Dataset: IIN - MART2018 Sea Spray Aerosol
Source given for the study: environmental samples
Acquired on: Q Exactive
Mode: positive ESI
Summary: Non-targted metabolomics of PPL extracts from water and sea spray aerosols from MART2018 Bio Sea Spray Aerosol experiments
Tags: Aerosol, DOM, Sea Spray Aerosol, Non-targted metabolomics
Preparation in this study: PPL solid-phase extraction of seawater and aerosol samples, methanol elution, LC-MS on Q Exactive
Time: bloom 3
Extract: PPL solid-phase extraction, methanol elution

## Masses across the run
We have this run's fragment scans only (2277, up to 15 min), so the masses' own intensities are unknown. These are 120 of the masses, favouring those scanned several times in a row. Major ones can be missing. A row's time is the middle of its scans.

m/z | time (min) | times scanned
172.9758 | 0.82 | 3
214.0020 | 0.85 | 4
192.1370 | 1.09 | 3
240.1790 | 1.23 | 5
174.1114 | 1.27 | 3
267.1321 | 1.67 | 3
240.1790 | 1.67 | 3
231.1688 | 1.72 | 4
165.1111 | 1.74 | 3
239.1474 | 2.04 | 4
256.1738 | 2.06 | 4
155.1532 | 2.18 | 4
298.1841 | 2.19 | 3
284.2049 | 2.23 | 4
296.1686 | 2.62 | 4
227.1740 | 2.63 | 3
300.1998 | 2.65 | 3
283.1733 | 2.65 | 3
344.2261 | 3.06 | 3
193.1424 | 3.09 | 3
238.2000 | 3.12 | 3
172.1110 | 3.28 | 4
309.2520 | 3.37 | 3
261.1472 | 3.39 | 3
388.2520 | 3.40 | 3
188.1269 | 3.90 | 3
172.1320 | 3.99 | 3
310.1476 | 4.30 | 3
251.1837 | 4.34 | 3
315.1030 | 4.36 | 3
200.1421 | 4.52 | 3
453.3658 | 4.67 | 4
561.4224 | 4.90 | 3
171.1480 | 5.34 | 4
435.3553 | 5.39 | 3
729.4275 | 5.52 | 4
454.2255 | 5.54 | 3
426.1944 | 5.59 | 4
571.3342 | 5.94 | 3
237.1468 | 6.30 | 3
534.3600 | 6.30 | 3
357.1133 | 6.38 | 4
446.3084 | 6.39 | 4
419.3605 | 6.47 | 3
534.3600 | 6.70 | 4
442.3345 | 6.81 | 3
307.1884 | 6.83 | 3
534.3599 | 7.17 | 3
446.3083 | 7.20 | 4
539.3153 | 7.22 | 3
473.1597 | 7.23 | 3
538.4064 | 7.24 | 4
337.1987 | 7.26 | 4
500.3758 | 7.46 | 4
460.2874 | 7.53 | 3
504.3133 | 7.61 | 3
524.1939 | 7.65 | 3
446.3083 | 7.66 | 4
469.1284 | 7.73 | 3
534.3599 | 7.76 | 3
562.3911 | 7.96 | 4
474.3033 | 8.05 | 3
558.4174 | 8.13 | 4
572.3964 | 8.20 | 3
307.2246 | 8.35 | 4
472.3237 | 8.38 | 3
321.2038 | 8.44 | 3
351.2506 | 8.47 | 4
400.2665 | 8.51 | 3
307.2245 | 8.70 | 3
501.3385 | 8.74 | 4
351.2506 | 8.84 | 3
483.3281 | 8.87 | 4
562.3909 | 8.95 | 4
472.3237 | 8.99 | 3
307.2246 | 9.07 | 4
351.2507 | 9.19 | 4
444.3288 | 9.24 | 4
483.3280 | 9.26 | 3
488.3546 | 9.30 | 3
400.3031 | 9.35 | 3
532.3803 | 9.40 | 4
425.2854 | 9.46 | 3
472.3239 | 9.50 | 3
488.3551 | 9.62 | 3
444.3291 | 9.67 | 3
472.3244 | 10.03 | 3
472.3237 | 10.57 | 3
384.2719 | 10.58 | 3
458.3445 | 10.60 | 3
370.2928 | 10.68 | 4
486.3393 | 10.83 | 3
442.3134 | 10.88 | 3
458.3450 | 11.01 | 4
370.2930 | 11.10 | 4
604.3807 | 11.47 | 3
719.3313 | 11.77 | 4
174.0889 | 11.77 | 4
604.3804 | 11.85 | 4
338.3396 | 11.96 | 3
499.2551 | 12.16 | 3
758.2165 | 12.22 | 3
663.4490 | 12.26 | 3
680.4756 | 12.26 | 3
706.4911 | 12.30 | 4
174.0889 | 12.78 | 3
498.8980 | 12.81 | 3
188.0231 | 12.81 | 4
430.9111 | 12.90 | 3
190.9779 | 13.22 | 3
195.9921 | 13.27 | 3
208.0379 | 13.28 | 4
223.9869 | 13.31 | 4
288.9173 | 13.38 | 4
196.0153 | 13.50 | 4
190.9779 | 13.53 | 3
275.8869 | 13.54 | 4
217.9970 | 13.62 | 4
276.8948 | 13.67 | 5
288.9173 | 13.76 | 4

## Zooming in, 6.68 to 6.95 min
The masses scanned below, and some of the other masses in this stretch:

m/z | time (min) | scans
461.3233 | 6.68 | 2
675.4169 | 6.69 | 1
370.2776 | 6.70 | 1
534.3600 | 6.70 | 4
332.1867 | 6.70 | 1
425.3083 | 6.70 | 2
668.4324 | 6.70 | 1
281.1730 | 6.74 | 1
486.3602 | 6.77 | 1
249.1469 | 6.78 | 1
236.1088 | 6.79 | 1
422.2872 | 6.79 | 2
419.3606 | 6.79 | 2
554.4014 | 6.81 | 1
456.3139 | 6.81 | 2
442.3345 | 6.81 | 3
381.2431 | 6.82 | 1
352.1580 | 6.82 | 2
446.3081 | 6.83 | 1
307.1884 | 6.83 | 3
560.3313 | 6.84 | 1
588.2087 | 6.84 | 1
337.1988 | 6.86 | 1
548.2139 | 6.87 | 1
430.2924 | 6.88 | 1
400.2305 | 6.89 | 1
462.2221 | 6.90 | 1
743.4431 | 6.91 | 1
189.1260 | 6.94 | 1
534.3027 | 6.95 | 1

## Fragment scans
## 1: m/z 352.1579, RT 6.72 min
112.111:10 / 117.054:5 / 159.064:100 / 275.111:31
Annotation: Composition C14H26NO9+; not identified further. (p = 1.00).
Peak formulas, by exact mass:
- 275.111 C12H19O7+
- 159.064 C7H11O4+
- 117.054 C5H9O3+

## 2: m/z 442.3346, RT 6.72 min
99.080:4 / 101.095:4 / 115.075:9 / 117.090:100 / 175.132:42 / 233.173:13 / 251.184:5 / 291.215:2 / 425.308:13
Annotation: Likely PPG (7), CC(O)COC(C)COC(C)COC(C)COC(C)COC(C)COC(C)CO (C21H44O8, [M+NH4]+). (p = 0.76). Likely class: Organooxygen compounds.
Peak formulas, by exact mass:
- 425.308 C21H45O8+
- 251.184 C12H27O5+
- 233.173 C12H25O4+
- 175.132 C9H19O3+
- 117.090 C6H13O2+
- 115.075 C6H11O2+
- 99.080 C6H11O+
Candidates for C21H44O8 [M+NH4]+, with the chance of each:
- PPG (7), CC(O)COC(C)COC(C)COC(C)COC(C)COC(C)COC(C)CO: 76%
- CC(O)COCC(C)OCC(C)OCC(C)OCC(C)OCC(C)OCC(C)O: 4%
- something else: 20%

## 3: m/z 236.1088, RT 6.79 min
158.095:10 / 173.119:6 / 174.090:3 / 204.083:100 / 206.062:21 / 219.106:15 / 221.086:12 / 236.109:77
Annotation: Ion C13H18NOS+, likely [M+H]+ of C13H17NOS; structure open. (p = 0.87).
Peak formulas, by exact mass:
- 236.109 C13H18NOS+ (precursor)
- 221.086 C12H15NOS+•
- 219.106 C13H17NS+•
- 206.062 C11H12NOS+
- 204.083 C12H14NS+
- 158.095 C11H12N+
Candidates for C13H17NOS [M+H]+, with the chance of each:
- CC1=CC(C)(C)Nc2ccc(S(C)=O)cc21 (in silico): 11%
- something else: 89%

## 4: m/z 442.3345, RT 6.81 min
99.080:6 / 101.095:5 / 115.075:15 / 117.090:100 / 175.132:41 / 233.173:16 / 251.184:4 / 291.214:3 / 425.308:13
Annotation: Likely PPG (7), CC(O)COC(C)COC(C)COC(C)COC(C)COC(C)COC(C)CO (C21H44O8, [M+NH4]+). (p = 0.76). Likely class: Organooxygen compounds.
Peak formulas, by exact mass:
- 425.308 C21H45O8+
- 251.184 C12H27O5+
- 233.173 C12H25O4+
- 175.132 C9H19O3+
- 117.090 C6H13O2+
- 115.075 C6H11O2+
- 101.095 C6H13O+
- 99.080 C6H11O+
Candidates for C21H44O8 [M+NH4]+, with the chance of each:
- PPG (7), CC(O)COC(C)COC(C)COC(C)COC(C)COC(C)COC(C)CO: 76%
- CC(O)COCC(C)OCC(C)OCC(C)OCC(C)OCC(C)OCC(C)O: 4%
- something else: 20%

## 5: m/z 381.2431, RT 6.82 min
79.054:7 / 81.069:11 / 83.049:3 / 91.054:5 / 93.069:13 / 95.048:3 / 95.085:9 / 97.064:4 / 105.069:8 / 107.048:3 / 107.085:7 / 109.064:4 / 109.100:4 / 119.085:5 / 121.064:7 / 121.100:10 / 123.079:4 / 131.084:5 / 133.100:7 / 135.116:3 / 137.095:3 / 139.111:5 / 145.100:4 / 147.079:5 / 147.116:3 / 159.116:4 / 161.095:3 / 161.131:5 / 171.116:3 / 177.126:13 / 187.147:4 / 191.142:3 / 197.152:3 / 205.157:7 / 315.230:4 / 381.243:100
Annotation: Tentative formulas, best first: C22H37O3S+, score 0.58. Assuming C22H37O3S+: assigned product ions: 315.230 C21H31O2+, 205.157 C14H21O+, 197.152 C12H21O2+, 191.142 C13H19O+, 187.147 C14H19+, 177.126 C12H17O+, 171.116 C13H15+, 161.131 C12H17+, 161.095 C11H13O+, 159.116 C12H15+, 147.116 C11H15+, 147.079 C10H11O+, 145.100 C11H13+, 139.111 C9H15O+, 137.095 C9H13O+, 135.116 C10H15+, 133.100 C10H13+, 131.084 C10H11+, 123.079 C8H11O+, 121.100 C9H13+, 121.064 C8H9O+, 119.085 C9H11+, 109.100 C8H13+, 109.064 C7H9O+, 107.085 C8H11+, 107.048 C7H7O+, 105.069 C8H9+, 97.064 C6H9O+, 95.085 C7H11+, 95.048 C6H7O+, 93.069 C7H9+, 91.054 C7H7+, 83.049 C5H7O+, 81.069 C6H9+, 79.054 C6H7+. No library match.

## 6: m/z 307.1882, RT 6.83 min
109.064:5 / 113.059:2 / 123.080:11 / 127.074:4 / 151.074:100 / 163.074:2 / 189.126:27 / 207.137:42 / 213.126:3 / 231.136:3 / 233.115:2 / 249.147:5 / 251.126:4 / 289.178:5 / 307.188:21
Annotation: Composition C18H27O4+; not identified further. (p = 0.97).
Peak formulas, by exact mass:
- 307.188 C18H27O4+ (precursor)
- 289.178 C18H25O3+
- 249.147 C15H21O3+
- 207.137 C13H19O2+
- 189.126 C13H17O+
- 151.074 C9H11O2+
- 123.080 C8H11O+
- 109.064 C7H9O+

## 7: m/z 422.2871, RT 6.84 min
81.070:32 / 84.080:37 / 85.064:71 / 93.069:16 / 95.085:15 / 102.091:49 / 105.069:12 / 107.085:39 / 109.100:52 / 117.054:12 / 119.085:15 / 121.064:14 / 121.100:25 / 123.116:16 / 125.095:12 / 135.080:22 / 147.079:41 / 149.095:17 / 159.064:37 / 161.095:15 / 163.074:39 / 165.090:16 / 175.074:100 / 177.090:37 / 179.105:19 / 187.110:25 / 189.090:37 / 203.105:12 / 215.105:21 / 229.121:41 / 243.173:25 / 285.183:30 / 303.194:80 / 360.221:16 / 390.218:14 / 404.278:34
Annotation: Composition C24H40NO5+; not identified further. (p = 0.94).
Peak formulas, by exact mass:
- 404.278 C24H38NO4+
- 303.194 C19H27O3+
- 243.173 C17H23O+
- 229.121 C15H17O2+
- 215.105 C14H15O2+
- 203.105 C13H15O2+
- 189.090 C12H13O2+
- 187.110 C13H15O+
- 179.105 C11H15O2+
- 177.090 C11H13O2+
- 175.074 C11H11O2+
- 165.090 C10H13O2+
- 163.074 C10H11O2+
- 161.095 C11H13O+
- 159.064 C7H11O4+
- 149.095 C10H13O+
- 147.079 C10H11O+
- 135.080 C9H11O+
- 125.095 C8H13O+
- 123.116 C9H15+
- 121.100 C9H13+
- 121.064 C8H9O+
- 119.085 C9H11+
- 117.054 C5H9O3+
- 109.100 C8H13+
- 107.085 C8H11+
- 105.069 C8H9+
- 102.091 C5H12NO+
- 95.085 C7H11+
- 93.069 C7H9+
- 85.064 C5H9O+
- 84.080 C5H10N+
- 81.070 C6H9+

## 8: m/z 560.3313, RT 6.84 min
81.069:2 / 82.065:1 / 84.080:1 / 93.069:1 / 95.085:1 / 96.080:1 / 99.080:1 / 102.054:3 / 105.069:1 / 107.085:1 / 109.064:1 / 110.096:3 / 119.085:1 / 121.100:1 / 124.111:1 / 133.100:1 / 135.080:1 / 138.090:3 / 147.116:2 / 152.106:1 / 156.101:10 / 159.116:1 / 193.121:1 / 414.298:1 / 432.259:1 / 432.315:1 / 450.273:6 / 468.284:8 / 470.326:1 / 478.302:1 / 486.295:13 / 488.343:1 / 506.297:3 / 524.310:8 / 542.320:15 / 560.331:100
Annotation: Neutral losses: H2O to 542.320, 2 H2O to 524.310. Tentative formulas, best first: C28H51NO8P+, score 0.86; C33H47NNaO5+, score 0.09. The first would be C28H50NO8P as [M+H]+. Assuming C28H51NO8P+: fragments: 542.320 C28H49NO7P+, 524.310 C28H47NO6P+, 486.295 C25H45NO6P+, 468.284 C25H43NO5P+, 450.273 C25H41NO4P+, 414.298 C26H40NO3+, 156.101 C8H14NO2+, 147.116 C11H15+, 138.090 C8H12NO+, 133.100 C10H13+, 124.111 C8H14N+, 121.100 C9H13+, 119.085 C9H11+, 110.096 C7H12N+, 109.064 C7H9O+, 107.085 C8H11+, 105.069 C8H9+, 102.054 C4H8NO2+, 99.080 C6H11O+, 96.080 C6H10N+, 95.085 C7H11+, 93.069 C7H9+, 84.080 C5H10N+, 82.065 C5H8N+, 81.069 C6H9+. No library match.

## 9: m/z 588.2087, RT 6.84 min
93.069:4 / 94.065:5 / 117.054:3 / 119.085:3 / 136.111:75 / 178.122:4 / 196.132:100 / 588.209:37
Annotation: Tentative formulas, best first: C22H38NO17+, score 0.77. Assuming C22H38NO17+: assigned product ions: 196.132 C11H18NO2+, 136.111 C9H14N+, 94.065 C6H8N+, 93.069 C7H9+. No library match.

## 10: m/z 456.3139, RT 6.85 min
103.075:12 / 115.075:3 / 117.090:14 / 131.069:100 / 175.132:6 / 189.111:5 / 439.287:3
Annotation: Ion C21H46NO9+, likely [M+NH4]+ of C21H42O9; structure open. (p = 0.84).
Peak formulas, by exact mass:
- 189.111 C9H17O4+
- 175.132 C9H19O3+
- 131.069 C6H11O3+
- 117.090 C6H13O2+
- 103.075 C5H11O2+
Candidates for C21H42O9 [M+NH4]+, with the chance of each:
- CC(O)COC(C)COC(C)COC(C)COC(C)COC(C)COC(C)C(=O)O (in silico): 19%
- CC(O)COC(C)COC(C)COC(C)COC(C)COC(C)COCCC(=O)O: 4%
- something else: 77%

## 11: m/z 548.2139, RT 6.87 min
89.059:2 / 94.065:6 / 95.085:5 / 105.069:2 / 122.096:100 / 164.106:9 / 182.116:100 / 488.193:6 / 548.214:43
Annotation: Small ions: 164.106 C10H14NO+, 122.096 C8H12N+, 95.085 C7H11+, 94.065 C6H8N+. Tentative formulas, best first: C24H40NO9P2+, score 0.47; C20H38NO16+, score 0.34. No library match.

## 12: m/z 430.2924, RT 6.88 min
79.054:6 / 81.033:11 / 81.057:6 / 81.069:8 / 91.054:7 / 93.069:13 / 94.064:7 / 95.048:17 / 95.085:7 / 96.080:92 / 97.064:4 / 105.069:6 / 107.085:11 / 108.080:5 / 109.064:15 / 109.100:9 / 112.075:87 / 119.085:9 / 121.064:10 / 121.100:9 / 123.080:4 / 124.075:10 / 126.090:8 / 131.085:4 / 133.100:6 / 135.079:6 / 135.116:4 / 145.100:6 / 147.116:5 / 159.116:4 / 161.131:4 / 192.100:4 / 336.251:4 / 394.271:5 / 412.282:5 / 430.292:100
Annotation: Composition C26H40NO4+; not identified further. (p = 1.00).
Peak formulas, by exact mass:
- 430.292 C26H40NO4+ (precursor)
- 412.282 C26H38NO3+
- 394.271 C26H36NO2+
- 336.251 C20H34NO3+
- 159.116 C12H15+
- 147.116 C11H15+
- 145.100 C11H13+
- 135.116 C10H15+
- 135.079 C9H11O+
- 133.100 C10H13+
- 126.090 C7H12NO+
- 124.075 C7H10NO+
- 123.080 C8H11O+
- 121.100 C9H13+
- 121.064 C8H9O+
- 119.085 C9H11+
- 112.075 C6H10NO+
- 109.100 C8H13+
- 109.064 C7H9O+
- 108.080 C7H10N+
- 107.085 C8H11+
- 105.069 C8H9+
- 97.064 C6H9O+
- 96.080 C6H10N+
- 95.085 C7H11+
- 95.048 C6H7O+
- 94.064 C6H8N+
- 93.069 C7H9+
- 91.054 C7H7+
- 81.069 C6H9+
- 81.033 C5H5O+
- 79.054 C6H7+

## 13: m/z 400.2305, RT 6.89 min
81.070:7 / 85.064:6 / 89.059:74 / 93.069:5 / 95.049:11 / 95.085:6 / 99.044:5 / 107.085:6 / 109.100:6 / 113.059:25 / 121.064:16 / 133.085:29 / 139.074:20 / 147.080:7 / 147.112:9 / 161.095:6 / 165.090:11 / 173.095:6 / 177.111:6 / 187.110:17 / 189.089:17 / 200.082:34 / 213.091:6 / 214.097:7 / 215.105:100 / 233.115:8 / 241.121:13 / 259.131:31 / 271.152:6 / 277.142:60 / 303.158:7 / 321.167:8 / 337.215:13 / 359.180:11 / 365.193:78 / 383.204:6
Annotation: Best ion formula, uncertain: C20H34NO7+. (p = 0.71).
Peak formulas, by exact mass:
- 383.204 C20H31O7+
- 365.193 C20H29O6+
- 321.167 C18H25O5+
- 303.158 C18H23O4+
- 271.152 C14H23O5+
- 215.105 C14H15O2+
- 200.082 C13H12O2+•
- 189.089 C12H13O2+
- 187.110 C13H15O+
- 177.111 C8H17O4+
- 173.095 C12H13O+
- 165.090 C10H13O2+
- 161.095 C11H13O+
- 147.080 C10H11O+
- 139.074 C8H11O2+
- 133.085 C6H13O3+
- 121.064 C8H9O+
- 113.059 C6H9O2+
- 109.100 C8H13+
- 107.085 C8H11+
- 99.044 C5H7O2+
- 95.085 C7H11+
- 95.049 C6H7O+
- 93.069 C7H9+
- 89.059 C4H9O2+
- 85.064 C5H9O+
- 81.070 C6H9+

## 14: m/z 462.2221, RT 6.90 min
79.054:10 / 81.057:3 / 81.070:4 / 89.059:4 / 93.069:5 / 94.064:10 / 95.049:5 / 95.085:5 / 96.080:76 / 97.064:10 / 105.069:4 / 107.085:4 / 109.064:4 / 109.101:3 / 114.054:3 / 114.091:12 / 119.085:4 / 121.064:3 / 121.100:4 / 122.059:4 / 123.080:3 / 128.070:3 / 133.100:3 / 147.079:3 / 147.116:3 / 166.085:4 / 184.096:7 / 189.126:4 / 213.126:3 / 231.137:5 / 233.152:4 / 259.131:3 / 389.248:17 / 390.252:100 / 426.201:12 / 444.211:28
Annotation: Neutral losses: H2O to 444.211, 2 H2O to 426.201. Small ions: 114.091 C6H12NO+, 97.064 C6H9O+, 96.080 C6H10N+, 95.049 C6H7O+, 94.064 C6H8N+, 79.054 C6H7+. Formula: undetermined. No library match.

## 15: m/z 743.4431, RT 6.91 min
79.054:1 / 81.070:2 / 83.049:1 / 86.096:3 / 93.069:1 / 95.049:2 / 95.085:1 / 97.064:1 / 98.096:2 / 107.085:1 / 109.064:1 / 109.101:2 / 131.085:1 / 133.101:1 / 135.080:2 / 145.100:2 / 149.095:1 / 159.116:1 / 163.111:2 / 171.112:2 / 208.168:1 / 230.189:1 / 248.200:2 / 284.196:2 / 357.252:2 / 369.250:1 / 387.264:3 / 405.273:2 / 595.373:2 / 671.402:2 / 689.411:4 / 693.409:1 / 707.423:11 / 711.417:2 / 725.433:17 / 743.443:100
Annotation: Best ion formula, uncertain: C41H63N2O10+. (p = 0.71).
Peak formulas, by exact mass:
- 743.443 C41H63N2O10+ (precursor)
- 725.433 C41H61N2O9+
- 711.417 C40H59N2O9+
- 707.423 C41H59N2O8+
- 689.411 C41H57N2O7+
- 671.402 C41H55N2O6+
- 595.373 C40H51O4+
- 405.273 C23H37N2O4+
- 369.250 C23H33N2O2+
- 357.252 C22H33N2O2+
- 248.200 C16H26NO+
- 230.189 C16H24N+
- 208.168 C13H22NO+
- 171.112 C8H15N2O2+
- 163.111 C11H15O+
- 159.116 C12H15+
- 149.095 C10H13O+
- 145.100 C11H13+
- 135.080 C9H11O+
- 133.101 C10H13+
- 131.085 C10H11+
- 109.101 C8H13+
- 109.064 C7H9O+
- 107.085 C8H11+
- 98.096 C6H12N+
- 97.064 C6H9O+
- 95.085 C7H11+
- 95.049 C6H7O+
- 93.069 C7H9+
- 86.096 C5H12N+
- 83.049 C5H7O+
- 81.070 C6H9+
- 79.054 C6H7+

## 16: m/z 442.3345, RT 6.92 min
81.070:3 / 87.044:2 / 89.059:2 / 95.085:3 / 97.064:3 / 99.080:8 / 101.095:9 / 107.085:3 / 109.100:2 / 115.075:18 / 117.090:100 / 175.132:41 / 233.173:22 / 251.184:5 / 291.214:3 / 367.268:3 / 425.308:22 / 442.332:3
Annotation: [M+NH4]+ of C21H44O8; probably PPG (7), CC(O)COC(C)COC(C)COC(C)COC(C)COC(C)COC(C)CO or a near isomer. (p = 0.78). Likely class: Organooxygen compounds.
Peak formulas, by exact mass:
- 442.332 C21H48NO8+ (precursor)
- 425.308 C21H45O8+
- 251.184 C12H27O5+
- 233.173 C12H25O4+
- 175.132 C9H19O3+
- 117.090 C6H13O2+
- 115.075 C6H11O2+
- 101.095 C6H13O+
- 99.080 C6H11O+
Candidates for C21H44O8 [M+NH4]+, with the chance of each:
- PPG (7), CC(O)COC(C)COC(C)COC(C)COC(C)COC(C)COC(C)CO: 43%
- OCCCOCCCOCCCOCCCOCCCOCCCOCCCO: 10%
- CC(O)COCC(C)OCC(C)OCC(C)OCC(C)OCC(C)OCC(C)O: 7%
- something else: 40%

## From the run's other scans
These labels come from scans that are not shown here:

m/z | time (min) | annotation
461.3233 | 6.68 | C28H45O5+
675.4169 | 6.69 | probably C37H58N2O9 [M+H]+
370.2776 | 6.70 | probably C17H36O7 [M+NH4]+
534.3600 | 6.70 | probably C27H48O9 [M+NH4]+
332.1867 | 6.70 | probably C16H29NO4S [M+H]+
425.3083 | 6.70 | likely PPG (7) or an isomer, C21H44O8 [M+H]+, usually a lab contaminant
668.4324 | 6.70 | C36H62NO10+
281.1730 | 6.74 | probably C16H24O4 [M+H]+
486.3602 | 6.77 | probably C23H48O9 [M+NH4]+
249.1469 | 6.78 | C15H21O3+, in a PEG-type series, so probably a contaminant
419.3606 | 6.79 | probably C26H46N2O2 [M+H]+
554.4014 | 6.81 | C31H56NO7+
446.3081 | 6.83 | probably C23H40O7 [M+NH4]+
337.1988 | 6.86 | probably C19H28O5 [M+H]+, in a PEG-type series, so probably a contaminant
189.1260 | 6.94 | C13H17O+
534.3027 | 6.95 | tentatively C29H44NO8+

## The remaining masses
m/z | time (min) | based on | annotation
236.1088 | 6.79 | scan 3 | probably C13H17NOS [M+H]+
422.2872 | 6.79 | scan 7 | C24H40NO5+
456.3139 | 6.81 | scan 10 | probably C21H42O9 [M+NH4]+
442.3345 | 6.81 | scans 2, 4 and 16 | likely PPG (7), C21H44O8 [M+NH4]+, usually a lab contaminant
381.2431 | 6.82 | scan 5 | not assigned
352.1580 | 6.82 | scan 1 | C14H26NO9+
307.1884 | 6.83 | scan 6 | C18H27O4+
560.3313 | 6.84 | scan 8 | not assigned
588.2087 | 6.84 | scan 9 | not assigned
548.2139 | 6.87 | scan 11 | not assigned
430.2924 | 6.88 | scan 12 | C26H40NO4+
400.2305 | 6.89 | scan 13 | tentatively C20H34NO7+
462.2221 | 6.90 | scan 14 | not assigned
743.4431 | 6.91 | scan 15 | tentatively C41H63N2O10+